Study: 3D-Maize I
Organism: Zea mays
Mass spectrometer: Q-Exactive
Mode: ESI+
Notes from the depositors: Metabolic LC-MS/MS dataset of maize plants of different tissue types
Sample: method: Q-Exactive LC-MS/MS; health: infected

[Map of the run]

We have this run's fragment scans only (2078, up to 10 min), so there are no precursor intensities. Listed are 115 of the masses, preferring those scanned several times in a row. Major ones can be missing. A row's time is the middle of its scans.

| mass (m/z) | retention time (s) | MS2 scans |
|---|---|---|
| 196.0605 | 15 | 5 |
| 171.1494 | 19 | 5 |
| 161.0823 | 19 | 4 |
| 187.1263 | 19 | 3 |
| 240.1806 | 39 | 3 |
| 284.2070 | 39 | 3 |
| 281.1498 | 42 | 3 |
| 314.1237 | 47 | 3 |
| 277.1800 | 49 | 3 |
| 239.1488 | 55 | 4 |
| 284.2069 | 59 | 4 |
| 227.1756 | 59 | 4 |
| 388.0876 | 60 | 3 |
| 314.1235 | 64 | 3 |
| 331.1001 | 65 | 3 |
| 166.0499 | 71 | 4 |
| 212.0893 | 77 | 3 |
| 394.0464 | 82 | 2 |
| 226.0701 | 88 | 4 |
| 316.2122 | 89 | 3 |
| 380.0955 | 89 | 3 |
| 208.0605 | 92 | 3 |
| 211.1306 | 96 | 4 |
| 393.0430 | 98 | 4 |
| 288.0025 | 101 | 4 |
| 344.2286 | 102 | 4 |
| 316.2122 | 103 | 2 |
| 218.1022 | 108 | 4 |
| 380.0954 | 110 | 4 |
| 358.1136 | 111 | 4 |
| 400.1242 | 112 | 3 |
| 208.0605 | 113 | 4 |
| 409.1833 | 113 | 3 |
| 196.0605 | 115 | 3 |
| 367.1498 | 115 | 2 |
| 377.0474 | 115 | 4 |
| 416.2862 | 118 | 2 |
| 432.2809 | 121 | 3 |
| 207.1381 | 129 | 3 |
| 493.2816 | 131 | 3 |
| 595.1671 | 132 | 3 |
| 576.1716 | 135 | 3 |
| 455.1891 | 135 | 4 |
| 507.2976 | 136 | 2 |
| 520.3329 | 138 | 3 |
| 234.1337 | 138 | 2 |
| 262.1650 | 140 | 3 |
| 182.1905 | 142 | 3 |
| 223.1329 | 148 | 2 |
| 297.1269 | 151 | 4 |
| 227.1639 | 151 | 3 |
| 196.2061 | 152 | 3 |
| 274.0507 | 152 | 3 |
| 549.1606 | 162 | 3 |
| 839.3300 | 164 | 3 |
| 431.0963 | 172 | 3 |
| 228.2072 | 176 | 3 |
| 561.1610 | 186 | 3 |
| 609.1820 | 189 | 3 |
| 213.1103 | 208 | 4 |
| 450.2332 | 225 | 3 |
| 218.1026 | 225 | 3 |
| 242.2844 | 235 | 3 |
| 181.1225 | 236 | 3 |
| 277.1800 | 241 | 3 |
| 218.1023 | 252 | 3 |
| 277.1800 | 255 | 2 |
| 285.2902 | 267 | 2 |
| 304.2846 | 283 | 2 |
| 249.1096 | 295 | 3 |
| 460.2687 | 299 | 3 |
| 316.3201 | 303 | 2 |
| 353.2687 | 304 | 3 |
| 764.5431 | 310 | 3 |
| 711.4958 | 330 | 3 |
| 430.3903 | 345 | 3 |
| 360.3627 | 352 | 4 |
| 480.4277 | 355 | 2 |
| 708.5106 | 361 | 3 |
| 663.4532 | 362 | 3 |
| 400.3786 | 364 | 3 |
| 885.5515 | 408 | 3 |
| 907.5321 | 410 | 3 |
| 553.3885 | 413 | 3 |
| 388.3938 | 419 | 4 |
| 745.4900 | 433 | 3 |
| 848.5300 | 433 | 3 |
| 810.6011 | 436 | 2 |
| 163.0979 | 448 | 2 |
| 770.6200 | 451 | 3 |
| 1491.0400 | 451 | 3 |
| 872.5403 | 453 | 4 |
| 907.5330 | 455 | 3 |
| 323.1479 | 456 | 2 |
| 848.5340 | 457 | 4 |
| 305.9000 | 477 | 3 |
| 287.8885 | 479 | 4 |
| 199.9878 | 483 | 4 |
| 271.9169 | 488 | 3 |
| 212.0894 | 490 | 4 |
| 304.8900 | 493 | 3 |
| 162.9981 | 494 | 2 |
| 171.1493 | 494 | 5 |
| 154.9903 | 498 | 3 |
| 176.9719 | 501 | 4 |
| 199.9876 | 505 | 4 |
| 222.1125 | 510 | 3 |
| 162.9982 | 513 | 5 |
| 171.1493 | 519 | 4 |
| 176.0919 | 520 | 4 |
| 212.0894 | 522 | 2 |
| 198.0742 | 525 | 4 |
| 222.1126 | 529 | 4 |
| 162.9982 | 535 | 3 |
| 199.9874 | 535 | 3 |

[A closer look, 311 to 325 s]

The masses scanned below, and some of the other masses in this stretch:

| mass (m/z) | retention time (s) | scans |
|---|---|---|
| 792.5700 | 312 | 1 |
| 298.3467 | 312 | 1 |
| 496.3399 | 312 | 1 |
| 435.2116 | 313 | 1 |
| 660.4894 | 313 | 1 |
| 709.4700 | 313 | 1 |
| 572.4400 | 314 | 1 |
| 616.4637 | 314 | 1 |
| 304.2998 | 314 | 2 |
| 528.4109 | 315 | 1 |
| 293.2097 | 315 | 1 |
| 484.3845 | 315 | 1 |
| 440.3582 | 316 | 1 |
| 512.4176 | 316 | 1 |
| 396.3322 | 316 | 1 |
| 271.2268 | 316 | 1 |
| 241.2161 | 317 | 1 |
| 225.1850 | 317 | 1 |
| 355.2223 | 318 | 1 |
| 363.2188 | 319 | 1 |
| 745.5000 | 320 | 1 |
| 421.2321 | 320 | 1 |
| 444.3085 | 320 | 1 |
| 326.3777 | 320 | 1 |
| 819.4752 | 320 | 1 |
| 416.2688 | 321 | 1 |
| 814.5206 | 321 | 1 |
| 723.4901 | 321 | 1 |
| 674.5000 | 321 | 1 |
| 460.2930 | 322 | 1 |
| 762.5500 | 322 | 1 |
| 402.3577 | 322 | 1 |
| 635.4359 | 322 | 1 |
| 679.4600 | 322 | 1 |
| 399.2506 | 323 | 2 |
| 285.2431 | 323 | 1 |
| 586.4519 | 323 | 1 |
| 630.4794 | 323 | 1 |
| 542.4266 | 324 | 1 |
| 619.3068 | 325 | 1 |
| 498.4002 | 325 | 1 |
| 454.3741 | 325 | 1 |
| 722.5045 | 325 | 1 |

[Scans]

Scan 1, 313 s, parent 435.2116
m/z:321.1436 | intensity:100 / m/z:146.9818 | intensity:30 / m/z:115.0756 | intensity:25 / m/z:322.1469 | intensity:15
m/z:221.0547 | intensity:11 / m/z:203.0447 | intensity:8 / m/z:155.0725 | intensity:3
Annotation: Likely formula C18H37O8P ([M+Na]+, ion C18H37NaO8P+). Estimated probability 0.98. Likely class: Organic phosphoric acids and derivatives.
Peak formulas, by exact mass:
321.1436 C12H27NaO6P+ loss of C6H10O2
221.0547 C6H15NaO5P+
203.0447 C6H13NaO4P+
146.9818 C2H5NaO4P+
115.0756 C6H11O2+
Structure candidates for C18H37O8P [M+Na]+, most likely first:
11% bis(2-butoxyethyl) 2-(4-oxobutoxy)ethyl phosphate, CCCCOCCOP(=O)(OCCOCCCC)OCCOCCCC=O
8% CCCCOCCOP(=O)(OCCOCCCC)OCCOC(=O)CCC (in silico)
3% CCCCOCCOP(=O)(OCCOCCCC)OCCOC(=O)C(C)C (in silico)
78% other

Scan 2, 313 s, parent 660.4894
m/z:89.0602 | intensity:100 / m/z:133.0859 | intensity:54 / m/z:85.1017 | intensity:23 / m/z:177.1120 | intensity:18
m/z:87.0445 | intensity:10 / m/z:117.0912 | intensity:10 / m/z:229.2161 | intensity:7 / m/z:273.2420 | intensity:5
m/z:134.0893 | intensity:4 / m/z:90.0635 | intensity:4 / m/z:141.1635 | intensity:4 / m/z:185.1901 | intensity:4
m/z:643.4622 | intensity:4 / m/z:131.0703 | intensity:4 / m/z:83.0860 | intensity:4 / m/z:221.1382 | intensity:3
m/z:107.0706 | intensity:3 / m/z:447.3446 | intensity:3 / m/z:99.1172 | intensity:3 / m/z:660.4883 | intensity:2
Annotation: Tentatively CCCCCCCCCCOCCOCCOCCOCCOCCOCCOCCOCCOCCOCCOCCO or a related isomer (C32H66O12, [M+NH4]+). Estimated probability 0.59. Likely class: Organooxygen compounds.
Peak formulas, by exact mass:
660.4883 precursor
273.2420 C16H33O3+
229.2161 C14H29O2+
177.1120 C8H17O4+
141.1635 C10H21+
133.0859 C6H13O3+
117.0912 C6H13O2+
89.0602 C4H9O2+
87.0445 C4H7O2+
85.1017 C6H13+

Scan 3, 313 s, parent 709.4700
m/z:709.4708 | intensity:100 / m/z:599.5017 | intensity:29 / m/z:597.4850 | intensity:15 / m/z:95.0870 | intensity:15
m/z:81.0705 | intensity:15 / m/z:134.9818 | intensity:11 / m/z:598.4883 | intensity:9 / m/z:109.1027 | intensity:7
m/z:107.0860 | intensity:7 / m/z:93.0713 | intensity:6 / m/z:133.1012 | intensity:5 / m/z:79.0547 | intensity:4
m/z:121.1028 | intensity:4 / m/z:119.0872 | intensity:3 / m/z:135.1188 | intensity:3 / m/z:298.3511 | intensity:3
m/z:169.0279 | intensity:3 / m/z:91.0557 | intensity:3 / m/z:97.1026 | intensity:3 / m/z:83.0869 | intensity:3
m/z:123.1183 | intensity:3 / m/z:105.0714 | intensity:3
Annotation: Composition C34H70NaO13+; not identified further. Another ion of the same compound would help confirm this.

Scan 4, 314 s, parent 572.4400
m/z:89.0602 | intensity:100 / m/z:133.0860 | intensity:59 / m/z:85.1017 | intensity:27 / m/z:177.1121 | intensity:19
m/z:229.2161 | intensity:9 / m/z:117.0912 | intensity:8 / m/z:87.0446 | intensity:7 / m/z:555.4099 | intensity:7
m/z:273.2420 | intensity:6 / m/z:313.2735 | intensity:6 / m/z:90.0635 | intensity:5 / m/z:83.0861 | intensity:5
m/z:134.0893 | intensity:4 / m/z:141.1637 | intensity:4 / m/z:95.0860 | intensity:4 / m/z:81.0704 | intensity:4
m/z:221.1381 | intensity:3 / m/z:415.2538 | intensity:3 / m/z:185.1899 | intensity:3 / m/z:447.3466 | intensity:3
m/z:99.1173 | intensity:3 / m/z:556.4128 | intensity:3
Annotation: Tentatively CCCCCCCCCCOCCOCCOCCOCCOCCOCCOCCOCCOCCO or a related isomer (C28H58O10, [M+NH4]+). Estimated probability 0.55. Likely class: Organooxygen compounds.
Peak formulas, by exact mass:
555.4099 C28H59O10+ loss of NH3
313.2735 C19H37O3+
273.2420 C16H33O3+
229.2161 C14H29O2+
177.1121 C8H17O4+
133.0860 C6H13O3+
117.0912 C6H13O2+
89.0602 C4H9O2+
87.0446 C4H7O2+
85.1017 C6H13+
83.0861 C6H11+

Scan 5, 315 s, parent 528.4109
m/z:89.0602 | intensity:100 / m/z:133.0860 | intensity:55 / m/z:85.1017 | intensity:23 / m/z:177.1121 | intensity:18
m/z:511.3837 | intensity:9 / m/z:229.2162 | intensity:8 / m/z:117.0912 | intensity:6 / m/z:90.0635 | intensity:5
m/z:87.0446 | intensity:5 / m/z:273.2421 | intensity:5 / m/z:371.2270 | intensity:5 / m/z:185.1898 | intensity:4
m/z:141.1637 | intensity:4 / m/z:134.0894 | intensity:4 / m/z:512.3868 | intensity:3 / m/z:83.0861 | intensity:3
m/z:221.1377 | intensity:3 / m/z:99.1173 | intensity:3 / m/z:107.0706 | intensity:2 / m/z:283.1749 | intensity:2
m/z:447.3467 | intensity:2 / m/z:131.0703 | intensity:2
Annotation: Tentatively CCCCCCCCCCOCCOCCOCCOCCOCCOCCOCCOCCO or a related isomer (C26H54O9, [M+NH4]+). Estimated probability 0.69. Likely class: Organooxygen compounds.
Peak formulas, by exact mass:
511.3837 C26H55O9+ loss of NH3
371.2270 C16H35O9+ loss of C10H23N
273.2421 C16H33O3+
229.2162 C14H29O2+
177.1121 C8H17O4+
133.0860 C6H13O3+
117.0912 C6H13O2+
89.0602 C4H9O2+
87.0446 C4H7O2+
85.1017 C6H13+

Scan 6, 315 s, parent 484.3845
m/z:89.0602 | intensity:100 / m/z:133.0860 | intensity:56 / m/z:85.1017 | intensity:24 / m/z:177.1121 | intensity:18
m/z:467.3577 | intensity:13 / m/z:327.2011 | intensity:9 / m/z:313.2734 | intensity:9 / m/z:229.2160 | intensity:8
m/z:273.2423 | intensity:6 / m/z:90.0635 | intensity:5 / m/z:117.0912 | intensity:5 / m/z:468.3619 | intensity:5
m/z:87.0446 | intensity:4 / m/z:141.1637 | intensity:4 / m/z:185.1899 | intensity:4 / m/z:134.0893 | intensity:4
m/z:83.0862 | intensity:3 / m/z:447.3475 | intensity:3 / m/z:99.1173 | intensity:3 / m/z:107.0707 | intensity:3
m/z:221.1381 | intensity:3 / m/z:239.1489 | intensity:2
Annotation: Tentatively CCCCCCCCCCOCCOCCOCCOCCOCCOCCOCCO or a related isomer (C24H50O8, [M+NH4]+). Estimated probability 0.65. Likely class: Organooxygen compounds.
Peak formulas, by exact mass:
467.3577 C24H51O8+ loss of NH3
327.2011 C14H31O8+ loss of C10H23N
229.2160 C14H29O2+
177.1121 C8H17O4+
133.0860 C6H13O3+
117.0912 C6H13O2+
89.0602 C4H9O2+
87.0446 C4H7O2+
85.1017 C6H13+

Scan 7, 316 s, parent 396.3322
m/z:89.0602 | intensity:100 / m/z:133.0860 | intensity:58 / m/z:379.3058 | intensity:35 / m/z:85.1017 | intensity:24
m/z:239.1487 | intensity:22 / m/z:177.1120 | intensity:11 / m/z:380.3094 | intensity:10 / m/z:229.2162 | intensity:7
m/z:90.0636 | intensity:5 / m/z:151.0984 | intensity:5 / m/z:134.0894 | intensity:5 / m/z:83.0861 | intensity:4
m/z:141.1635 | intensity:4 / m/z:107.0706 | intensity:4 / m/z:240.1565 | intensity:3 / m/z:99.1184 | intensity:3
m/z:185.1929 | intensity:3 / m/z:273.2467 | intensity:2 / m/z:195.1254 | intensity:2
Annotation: Tentatively 2-[2-[2-[2-(2-decoxyethoxy)ethoxy]ethoxy]ethoxy]ethanol, CCCCCCCCCCOCCOCCOCCOCCOCCO or a related isomer (C20H42O6, [M+NH4]+). Estimated probability 0.51. Likely class: Organooxygen compounds.
Peak formulas, by exact mass:
379.3058 C20H43O6+ loss of NH3
239.1487 C10H23O6+ loss of C10H23N
177.1120 C8H17O4+
133.0860 C6H13O3+
89.0602 C4H9O2+
85.1017 C6H13+
83.0861 C6H11+

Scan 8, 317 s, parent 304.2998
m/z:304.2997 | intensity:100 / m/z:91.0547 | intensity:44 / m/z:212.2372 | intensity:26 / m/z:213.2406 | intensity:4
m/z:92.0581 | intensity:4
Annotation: Composition C21H38N+; not identified further. Estimated probability 1.00. Likely class: Benzene and substituted derivatives.
Peak formulas, by exact mass:
304.2997 precursor
212.2372 C14H30N+ loss of C7H8
91.0547 C7H7+

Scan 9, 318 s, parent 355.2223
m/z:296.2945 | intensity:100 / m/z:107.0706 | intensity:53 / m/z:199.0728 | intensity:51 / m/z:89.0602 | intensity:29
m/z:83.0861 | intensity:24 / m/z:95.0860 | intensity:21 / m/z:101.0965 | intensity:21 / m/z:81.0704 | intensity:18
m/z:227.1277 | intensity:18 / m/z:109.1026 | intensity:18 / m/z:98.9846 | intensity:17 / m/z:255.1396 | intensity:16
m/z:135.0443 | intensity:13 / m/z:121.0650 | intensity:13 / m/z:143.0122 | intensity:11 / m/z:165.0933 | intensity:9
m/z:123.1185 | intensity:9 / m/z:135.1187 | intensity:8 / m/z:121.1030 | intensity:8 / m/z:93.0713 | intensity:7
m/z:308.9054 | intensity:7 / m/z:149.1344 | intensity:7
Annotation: Low-mass fragments fit 107.0706 C4H11O3+, 101.0965 C6H13O+, 95.0860 C7H11+, 89.0602 C4H9O2+, 83.0861 C6H11+, 81.0704 C6H9+. Possible markers: 89.0602 (polyethylene glycol unit).

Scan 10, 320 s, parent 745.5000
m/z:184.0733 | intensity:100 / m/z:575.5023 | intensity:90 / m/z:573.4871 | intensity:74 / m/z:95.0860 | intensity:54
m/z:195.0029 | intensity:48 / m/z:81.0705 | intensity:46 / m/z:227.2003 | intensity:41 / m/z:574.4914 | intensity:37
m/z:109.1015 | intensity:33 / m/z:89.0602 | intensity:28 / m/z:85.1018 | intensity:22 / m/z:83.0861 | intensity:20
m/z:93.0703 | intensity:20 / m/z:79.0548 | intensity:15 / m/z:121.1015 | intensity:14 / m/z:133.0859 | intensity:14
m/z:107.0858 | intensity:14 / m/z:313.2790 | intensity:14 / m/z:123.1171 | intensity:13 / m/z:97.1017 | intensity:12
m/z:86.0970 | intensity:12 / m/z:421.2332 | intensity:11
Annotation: Low-mass fragments fit 123.1171 C9H15+, 121.1015 C9H13+, 109.1015 C8H13+, 107.0858 C8H11+, 97.1017 C7H13+, 95.0860 C7H11+, 93.0703 C7H9+, 89.0602 C4H9O2+, 86.0970 C5H12N+, 85.1018 C6H13+, 83.0861 C6H11+, 81.0705 C6H9+, 79.0548 C6H7+. Possible markers: 89.0602 (polyethylene glycol unit). Tentative formulas, best first: C42H69N2O9+ 0.15.

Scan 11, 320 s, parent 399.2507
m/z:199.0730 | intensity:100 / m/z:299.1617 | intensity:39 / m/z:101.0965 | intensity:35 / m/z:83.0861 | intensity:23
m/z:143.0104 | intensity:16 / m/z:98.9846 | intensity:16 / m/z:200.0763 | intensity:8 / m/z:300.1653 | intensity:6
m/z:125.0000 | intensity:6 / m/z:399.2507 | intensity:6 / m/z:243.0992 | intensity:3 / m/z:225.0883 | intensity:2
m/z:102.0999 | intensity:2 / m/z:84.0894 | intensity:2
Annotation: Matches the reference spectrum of Tri(butoxyethyl)phosphate. Formula C18H39O7P, ion [M+H]+, structure CCCCOCCOP(=O)(OCCOCCCC)OCCOCCCC.
Peak formulas, by exact mass:
399.2507 precursor
299.1617 C12H28O6P+ (piece *OP(=O)(OCCOCCCC)OCCOCCCC)
243.0992 C8H20O6P+ loss of C10H20O
225.0883 C8H18O5P+ loss of C10H22O2
199.0730 C6H16O5P+
143.0104 C2H8O5P+
125.0000 C2H6O4P+
101.0965 C6H13O+ (piece *CCOCCCC)
98.9846 H4O4P+
83.0861 C6H11+

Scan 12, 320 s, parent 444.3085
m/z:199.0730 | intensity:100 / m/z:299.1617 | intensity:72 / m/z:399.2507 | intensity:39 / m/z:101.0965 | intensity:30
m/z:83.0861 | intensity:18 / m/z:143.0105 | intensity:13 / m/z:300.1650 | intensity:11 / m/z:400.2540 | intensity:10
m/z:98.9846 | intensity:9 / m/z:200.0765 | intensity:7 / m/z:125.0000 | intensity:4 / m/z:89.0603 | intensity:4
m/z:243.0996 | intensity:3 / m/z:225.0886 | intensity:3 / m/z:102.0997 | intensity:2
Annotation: Likely formula C20H43O7P ([M+NH4]+, ion C20H47NO7P+). Estimated probability 0.85.
Peak formulas, by exact mass:
399.2507 C18H40O7P+ loss of C2H7N
299.1617 C12H28O6P+ loss of C8H19NO
199.0730 C6H16O5P+
143.0105 C2H8O5P+
125.0000 C2H6O4P+
101.0965 C6H13O+
98.9846 H4O4P+
83.0861 C6H11+
Structure candidates for C20H43O7P [M+NH4]+, most likely first:
10% CCCCCCOCCOP(=O)(OCCOCCCC)OCCOCCCC (in silico)
90% other

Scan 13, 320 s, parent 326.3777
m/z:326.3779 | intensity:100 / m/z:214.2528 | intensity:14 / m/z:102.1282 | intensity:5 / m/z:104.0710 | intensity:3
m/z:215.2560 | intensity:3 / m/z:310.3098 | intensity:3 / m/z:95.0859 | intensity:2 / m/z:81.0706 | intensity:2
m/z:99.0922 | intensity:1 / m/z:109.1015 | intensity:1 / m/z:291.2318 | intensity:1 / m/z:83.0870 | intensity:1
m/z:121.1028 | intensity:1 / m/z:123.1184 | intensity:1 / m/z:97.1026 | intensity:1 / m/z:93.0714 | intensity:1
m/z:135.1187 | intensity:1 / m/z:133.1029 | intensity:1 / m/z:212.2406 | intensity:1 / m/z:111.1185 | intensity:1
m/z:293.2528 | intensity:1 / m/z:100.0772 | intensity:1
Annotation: Ion formula probably C22H48N+. A better scan would help confirm this. Estimated probability 0.78.
Peak formulas, by exact mass:
326.3779 precursor
214.2528 C14H32N+ loss of C8H16
102.1282 C6H16N+

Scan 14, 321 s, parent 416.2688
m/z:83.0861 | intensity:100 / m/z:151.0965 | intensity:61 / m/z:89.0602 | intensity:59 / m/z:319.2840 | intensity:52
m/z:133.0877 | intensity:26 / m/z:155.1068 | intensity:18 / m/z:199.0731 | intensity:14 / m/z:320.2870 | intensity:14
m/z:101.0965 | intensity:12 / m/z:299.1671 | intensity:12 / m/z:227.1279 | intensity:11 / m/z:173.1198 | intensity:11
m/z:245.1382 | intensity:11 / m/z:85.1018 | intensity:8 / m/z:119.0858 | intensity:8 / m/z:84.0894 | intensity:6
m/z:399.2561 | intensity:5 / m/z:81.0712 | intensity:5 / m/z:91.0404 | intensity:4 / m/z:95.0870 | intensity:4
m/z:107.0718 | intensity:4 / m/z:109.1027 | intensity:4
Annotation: Tentatively 2-[2-(2-dodecoxyethoxy)ethoxy]ethyl hydrogen sulfate, CCCCCCCCCCCCOCCOCCOCCOS(=O)(=O)O or a related isomer (C18H38O7S, [M+NH4]+). Estimated probability 0.58. Likely class: Organic sulfuric acids and derivatives. A better scan would help confirm this.
Peak formulas, by exact mass:
319.2840 C18H39O4+ loss of H3NO3S
299.1671 C16H27O3S+
227.1279 C12H19O4+
173.1198 C12H15N+•
155.1068 C9H15O2+
151.0965 C6H15O4+
119.0858 C9H11+
101.0965 C6H13O+
89.0602 C4H9O2+
85.1018 C6H13+
83.0861 C6H11+

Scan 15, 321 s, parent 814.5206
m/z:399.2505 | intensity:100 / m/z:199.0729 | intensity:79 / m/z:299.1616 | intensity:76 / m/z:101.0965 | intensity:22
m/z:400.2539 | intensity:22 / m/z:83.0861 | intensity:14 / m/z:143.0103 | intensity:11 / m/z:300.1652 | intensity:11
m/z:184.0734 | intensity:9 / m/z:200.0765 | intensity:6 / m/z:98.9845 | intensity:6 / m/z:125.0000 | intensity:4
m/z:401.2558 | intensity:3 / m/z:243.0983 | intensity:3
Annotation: Comes out with scan 11, and the two masses fit one molecule, C18H39O7P, as [M+H]+ there and [2M+NH4]+ here. Likely Tri(butoxyethyl)phosphate, CCCCOCCOP(=O)(OCCOCCCC)OCCOCCCC (C18H39O7P, [2M+NH4]+). Estimated probability 0.85. Likely class: Organic phosphoric acids and derivatives. Another ion of the same compound would help confirm this.
Peak formulas, by exact mass:
399.2505 C18H40O7P+
299.1616 C12H28O6P+ (piece *OP(=O)(OCCOCCCC)OCCOCCCC)
199.0729 C6H16O5P+
184.0734 C5H15NO4P+
143.0103 C2H8O5P+
101.0965 C6H13O+ (piece *CCOCCCC)
98.9845 H4O4P+
83.0861 C6H11+

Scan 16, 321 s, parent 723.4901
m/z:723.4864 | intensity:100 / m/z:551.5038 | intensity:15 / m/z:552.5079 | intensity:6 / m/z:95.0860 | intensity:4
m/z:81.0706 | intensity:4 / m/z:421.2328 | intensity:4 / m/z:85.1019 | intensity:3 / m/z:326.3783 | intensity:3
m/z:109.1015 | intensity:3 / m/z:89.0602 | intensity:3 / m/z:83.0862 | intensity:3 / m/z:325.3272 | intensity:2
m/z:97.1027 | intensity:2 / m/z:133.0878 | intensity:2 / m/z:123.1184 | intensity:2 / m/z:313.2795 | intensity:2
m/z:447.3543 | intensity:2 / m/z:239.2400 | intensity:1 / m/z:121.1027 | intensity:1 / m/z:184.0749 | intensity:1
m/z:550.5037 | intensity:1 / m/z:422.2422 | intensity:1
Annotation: Tentatively CCCCCCCCCCCOCCOCCOCCOCCOCCOCCOCCOCCOCCOCCOCCOCCO or a related isomer (C35H72O13, [M+Na]+). Another ion of the same compound would help confirm this. Estimated probability 0.51.
Peak formulas, by exact mass:
723.4864 precursor
109.1015 C8H13+
95.0860 C7H11+
89.0602 C4H9O2+
85.1019 C6H13+
83.0862 C6H11+
81.0706 C6H9+

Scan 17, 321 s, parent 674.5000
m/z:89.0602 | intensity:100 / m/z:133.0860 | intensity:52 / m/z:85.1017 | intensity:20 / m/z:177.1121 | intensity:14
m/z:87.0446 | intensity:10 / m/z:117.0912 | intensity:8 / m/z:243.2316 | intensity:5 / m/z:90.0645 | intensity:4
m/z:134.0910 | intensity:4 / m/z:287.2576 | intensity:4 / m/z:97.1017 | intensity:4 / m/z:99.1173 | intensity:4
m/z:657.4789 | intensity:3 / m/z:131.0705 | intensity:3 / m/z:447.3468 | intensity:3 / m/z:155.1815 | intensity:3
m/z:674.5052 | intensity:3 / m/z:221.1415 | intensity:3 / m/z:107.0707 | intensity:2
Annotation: Low-mass fragments fit 89.0602 C4H9O2+, 87.0446 C4H7O2+, 85.1017 C6H13+. Possible markers: 89.0602 (polyethylene glycol unit).

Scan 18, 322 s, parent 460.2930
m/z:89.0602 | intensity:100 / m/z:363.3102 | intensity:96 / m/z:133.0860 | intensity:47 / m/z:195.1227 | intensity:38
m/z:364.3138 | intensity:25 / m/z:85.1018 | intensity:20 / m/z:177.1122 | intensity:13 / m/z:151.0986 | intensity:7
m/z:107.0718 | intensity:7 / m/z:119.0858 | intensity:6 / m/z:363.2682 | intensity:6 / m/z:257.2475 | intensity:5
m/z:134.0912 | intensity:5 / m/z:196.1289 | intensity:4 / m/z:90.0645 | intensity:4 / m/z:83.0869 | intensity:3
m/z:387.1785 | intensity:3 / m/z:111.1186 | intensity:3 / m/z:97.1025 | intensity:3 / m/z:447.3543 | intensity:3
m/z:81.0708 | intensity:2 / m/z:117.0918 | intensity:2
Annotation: [M+NH4]+ of C20H42O8S; probably CCCCCCCCCCCCOCCOCCOCCOCCOS(=O)(=O)O or a near isomer. Estimated probability 0.74. Likely class: Organic sulfuric acids and derivatives.
Peak formulas, by exact mass:
363.3102 C20H43O5+ loss of H3NO3S
257.2475 C16H33O2+
195.1227 C8H19O5+
177.1122 C8H17O4+
133.0860 C6H13O3+
119.0858 C9H11+
89.0602 C4H9O2+
85.1018 C6H13+

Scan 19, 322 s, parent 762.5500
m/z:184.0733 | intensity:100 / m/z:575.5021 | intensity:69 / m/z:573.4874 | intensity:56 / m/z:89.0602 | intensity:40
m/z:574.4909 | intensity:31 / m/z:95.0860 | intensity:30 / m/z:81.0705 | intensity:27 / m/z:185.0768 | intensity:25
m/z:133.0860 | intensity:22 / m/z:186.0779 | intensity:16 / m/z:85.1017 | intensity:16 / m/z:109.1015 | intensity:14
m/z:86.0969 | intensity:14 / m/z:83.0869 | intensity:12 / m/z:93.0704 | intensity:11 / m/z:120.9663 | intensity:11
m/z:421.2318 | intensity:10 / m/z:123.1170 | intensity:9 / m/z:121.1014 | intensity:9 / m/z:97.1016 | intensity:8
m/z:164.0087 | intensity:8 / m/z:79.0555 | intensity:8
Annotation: Low-mass fragments fit 123.1170 C9H15+, 121.1014 C9H13+, 109.1015 C8H13+, 97.1016 C7H13+, 95.0860 C7H11+, 93.0704 C7H9+, 89.0602 C4H9O2+, 86.0969 C5H12N+, 85.1017 C6H13+, 81.0705 C6H9+. Possible markers: 89.0602 (polyethylene glycol unit).

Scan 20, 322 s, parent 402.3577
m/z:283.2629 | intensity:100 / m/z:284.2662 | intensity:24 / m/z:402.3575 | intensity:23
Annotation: [M]+ of C23H48NO4; probably 2-hexadecanoyloxyethyl-bis(2-hydroxyethyl)-methylazanium, CCCCCCCCCCCCCCCC(=O)OCC[N+](C)(CCO)CCO or a near isomer. Estimated probability 0.70.
Peak formulas, by exact mass:
402.3575 precursor
283.2629 C18H35O2+ loss of C5H13NO2

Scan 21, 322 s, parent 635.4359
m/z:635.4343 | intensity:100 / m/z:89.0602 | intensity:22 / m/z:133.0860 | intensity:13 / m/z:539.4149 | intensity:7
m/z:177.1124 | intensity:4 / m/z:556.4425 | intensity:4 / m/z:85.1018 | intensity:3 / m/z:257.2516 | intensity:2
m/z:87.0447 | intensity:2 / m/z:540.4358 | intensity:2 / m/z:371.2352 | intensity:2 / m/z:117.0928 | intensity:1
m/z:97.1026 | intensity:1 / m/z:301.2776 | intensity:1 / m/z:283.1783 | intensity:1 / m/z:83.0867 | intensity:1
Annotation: Tentatively CCCCCCCCCCCOCCOCCOCCOCCOCCOCCOCCOCCOCCOCCO or a related isomer (C31H64O11, [M+Na]+). Estimated probability 0.55. Likely class: Organooxygen compounds. Another ion of the same compound would help confirm this.
Peak formulas, by exact mass:
635.4343 precursor
539.4149 C28H59O9+ loss of C3H5NaO2
177.1124 C8H17O4+
133.0860 C6H13O3+
89.0602 C4H9O2+
87.0447 C4H7O2+
85.1018 C6H13+

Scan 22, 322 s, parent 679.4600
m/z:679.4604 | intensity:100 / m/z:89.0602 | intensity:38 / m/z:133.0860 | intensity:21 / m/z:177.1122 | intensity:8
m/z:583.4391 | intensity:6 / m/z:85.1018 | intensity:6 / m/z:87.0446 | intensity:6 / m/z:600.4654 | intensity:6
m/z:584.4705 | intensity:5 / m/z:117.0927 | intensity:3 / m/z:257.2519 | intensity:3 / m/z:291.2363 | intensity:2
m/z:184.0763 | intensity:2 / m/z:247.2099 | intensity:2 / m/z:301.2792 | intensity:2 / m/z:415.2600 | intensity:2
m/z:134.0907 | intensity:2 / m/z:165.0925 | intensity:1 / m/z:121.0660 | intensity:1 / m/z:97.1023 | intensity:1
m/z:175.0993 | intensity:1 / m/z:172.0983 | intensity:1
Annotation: Likely formula C33H68O12 ([M+Na]+, ion C33H68NaO12+). Estimated probability 0.91. Likely class: Organooxygen compounds. Another ion of the same compound would help confirm this.
Peak formulas, by exact mass:
679.4604 precursor
177.1122 C8H17O4+
133.0860 C6H13O3+
89.0602 C4H9O2+
87.0446 C4H7O2+
85.1018 C6H13+

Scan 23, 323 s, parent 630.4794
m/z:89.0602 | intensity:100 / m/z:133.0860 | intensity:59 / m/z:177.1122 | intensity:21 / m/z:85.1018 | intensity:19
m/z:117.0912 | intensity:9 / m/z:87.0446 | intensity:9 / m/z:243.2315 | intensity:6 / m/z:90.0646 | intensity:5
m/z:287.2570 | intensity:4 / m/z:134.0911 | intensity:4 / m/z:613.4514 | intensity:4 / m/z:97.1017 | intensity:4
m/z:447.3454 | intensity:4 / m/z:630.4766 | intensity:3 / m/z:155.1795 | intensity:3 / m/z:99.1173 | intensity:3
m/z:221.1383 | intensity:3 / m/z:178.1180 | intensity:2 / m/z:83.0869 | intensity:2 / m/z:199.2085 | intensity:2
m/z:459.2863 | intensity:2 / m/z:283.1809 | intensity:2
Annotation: Appears at about the same time as scan 21, and together they fit one molecule, C31H64O11, as [M+Na]+ there and [M+NH4]+ here. Tentatively CCCCCCCCCCCOCCOCCOCCOCCOCCOCCOCCOCCOCCOCCO or a related isomer (C31H64O11, [M+NH4]+). Estimated probability 0.58.
Peak formulas, by exact mass:
630.4766 precursor
613.4514 C31H65O11+ loss of NH3
243.2315 C15H31O2+
177.1122 C8H17O4+
133.0860 C6H13O3+
117.0912 C6H13O2+
97.1017 C7H13+
89.0602 C4H9O2+
87.0446 C4H7O2+
85.1018 C6H13+

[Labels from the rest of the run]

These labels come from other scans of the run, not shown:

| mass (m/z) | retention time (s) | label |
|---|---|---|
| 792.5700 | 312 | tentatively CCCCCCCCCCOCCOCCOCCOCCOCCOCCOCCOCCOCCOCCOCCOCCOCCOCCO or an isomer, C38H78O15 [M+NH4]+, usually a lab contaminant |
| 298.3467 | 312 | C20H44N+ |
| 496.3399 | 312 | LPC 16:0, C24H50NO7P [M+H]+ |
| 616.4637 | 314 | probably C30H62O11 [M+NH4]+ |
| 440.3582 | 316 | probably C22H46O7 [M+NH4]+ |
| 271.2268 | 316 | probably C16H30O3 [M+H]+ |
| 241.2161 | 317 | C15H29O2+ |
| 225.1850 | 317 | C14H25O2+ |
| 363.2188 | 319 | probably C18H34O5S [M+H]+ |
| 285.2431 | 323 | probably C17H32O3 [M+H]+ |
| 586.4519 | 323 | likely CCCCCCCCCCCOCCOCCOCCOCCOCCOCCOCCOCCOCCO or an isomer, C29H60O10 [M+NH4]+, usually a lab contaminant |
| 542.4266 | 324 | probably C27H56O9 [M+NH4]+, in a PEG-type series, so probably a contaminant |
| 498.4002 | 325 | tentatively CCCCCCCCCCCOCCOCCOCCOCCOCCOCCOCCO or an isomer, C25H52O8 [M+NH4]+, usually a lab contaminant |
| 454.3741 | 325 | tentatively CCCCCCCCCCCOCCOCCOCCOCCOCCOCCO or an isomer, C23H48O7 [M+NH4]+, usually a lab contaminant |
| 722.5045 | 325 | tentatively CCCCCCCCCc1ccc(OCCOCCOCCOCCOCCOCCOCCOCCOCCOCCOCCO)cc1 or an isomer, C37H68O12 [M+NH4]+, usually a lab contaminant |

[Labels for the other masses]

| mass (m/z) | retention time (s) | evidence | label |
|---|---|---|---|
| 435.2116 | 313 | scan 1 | probably C18H37O8P [M+Na]+ |
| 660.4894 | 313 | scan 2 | tentatively CCCCCCCCCCOCCOCCOCCOCCOCCOCCOCCOCCOCCOCCOCCO or an isomer, C32H66O12 [M+NH4]+, usually a lab contaminant |
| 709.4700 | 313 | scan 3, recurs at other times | probably C34H70NaO13+ (perhaps background, or a peak's tail) |
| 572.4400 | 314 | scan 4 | tentatively CCCCCCCCCCOCCOCCOCCOCCOCCOCCOCCOCCOCCO or an isomer, C28H58O10 [M+NH4]+, usually a lab contaminant |
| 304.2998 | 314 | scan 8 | C21H38N+ |
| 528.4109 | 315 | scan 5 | tentatively CCCCCCCCCCOCCOCCOCCOCCOCCOCCOCCOCCO or an isomer, C26H54O9 [M+NH4]+, usually a lab contaminant |
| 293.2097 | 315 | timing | probably [M+Na]+ of the molecule that gives 271.2268 (C16H30O3) |
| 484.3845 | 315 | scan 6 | tentatively CCCCCCCCCCOCCOCCOCCOCCOCCOCCOCCO or an isomer, C24H50O8 [M+NH4]+, usually a lab contaminant |
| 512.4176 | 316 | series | probably a PEG-type polymer or detergent, one of a series with steps of C2H4O |
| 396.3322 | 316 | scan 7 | tentatively 2-[2-[2-[2-(2-decoxyethoxy)ethoxy]ethoxy]ethoxy]ethanol or an isomer, C20H42O6 [M+NH4]+, usually a lab contaminant |
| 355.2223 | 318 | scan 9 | unknown |
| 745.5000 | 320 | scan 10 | unknown |
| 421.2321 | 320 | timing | probably [M+Na]+ of the molecule that gives 399.2506 (putatively Tri(butoxyethyl)phosphate), usually a lab contaminant |
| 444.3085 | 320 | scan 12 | probably C20H43O7P [M+NH4]+ |
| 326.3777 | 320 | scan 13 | tentatively C22H48N+ |
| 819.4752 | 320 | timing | probably [2M+Na]+ of the molecule that gives 399.2506 (putatively Tri(butoxyethyl)phosphate), usually a lab contaminant |
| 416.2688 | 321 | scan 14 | tentatively 2-[2-(2-dodecoxyethoxy)ethoxy]ethyl hydrogen sulfate or an isomer, C18H38O7S [M+NH4]+, usually a lab contaminant |
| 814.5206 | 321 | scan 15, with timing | probably [2M+NH4]+ of the molecule that gives 399.2506 (putatively Tri(butoxyethyl)phosphate), usually a lab contaminant |
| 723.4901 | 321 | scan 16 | tentatively CCCCCCCCCCCOCCOCCOCCOCCOCCOCCOCCOCCOCCOCCOCCOCCO or an isomer, C35H72O13 [M+Na]+, usually a lab contaminant |
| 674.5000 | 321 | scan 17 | unknown |
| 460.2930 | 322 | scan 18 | likely CCCCCCCCCCCCOCCOCCOCCOCCOS(=O)(=O)O or an isomer, C20H42O8S [M+NH4]+, usually a lab contaminant |
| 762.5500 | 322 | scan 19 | unknown |
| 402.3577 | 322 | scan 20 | likely 2-hexadecanoyloxyethyl-bis(2-hydroxyethyl)-methylazanium or an isomer, C23H48NO4 [M]+, usually a lab contaminant |
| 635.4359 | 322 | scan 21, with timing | probably [M+Na]+ of the molecule that gives 630.4794 (tentatively CCCCCCCCCCCOCCOCCOCCOCCOCCOCCOCCOCCOCCOCCO or an isomer), usually a lab contaminant |
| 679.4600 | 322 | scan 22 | probably C33H68O12 [M+Na]+ |
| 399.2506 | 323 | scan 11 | putatively Tri(butoxyethyl)phosphate, C18H39O7P [M+H]+, usually a lab contaminant |
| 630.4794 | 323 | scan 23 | tentatively CCCCCCCCCCCOCCOCCOCCOCCOCCOCCOCCOCCOCCOCCO or an isomer, C31H64O11 [M+NH4]+, usually a lab contaminant |
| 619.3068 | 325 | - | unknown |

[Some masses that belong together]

- At 316 s, 2 masses probably come from one molecule, C16H30O3: 271.2268 [M+H]+ and 293.2097 [M+Na]+.
- At 323 s, 4 masses probably come from one molecule, putatively Tri(butoxyethyl)phosphate (C18H39O7P), usually a lab contaminant: 399.2506 [M+H]+, 421.2321 [M+Na]+, 819.4752 [2M+Na]+ and 814.5206 [2M+NH4]+.
- At 323 s, 2 masses probably come from one molecule, tentatively CCCCCCCCCCCOCCOCCOCCOCCOCCOCCOCCOCCOCCOCCO or an isomer (C31H64O11), usually a lab contaminant: 630.4794 [M+NH4]+ and 635.4359 [M+Na]+.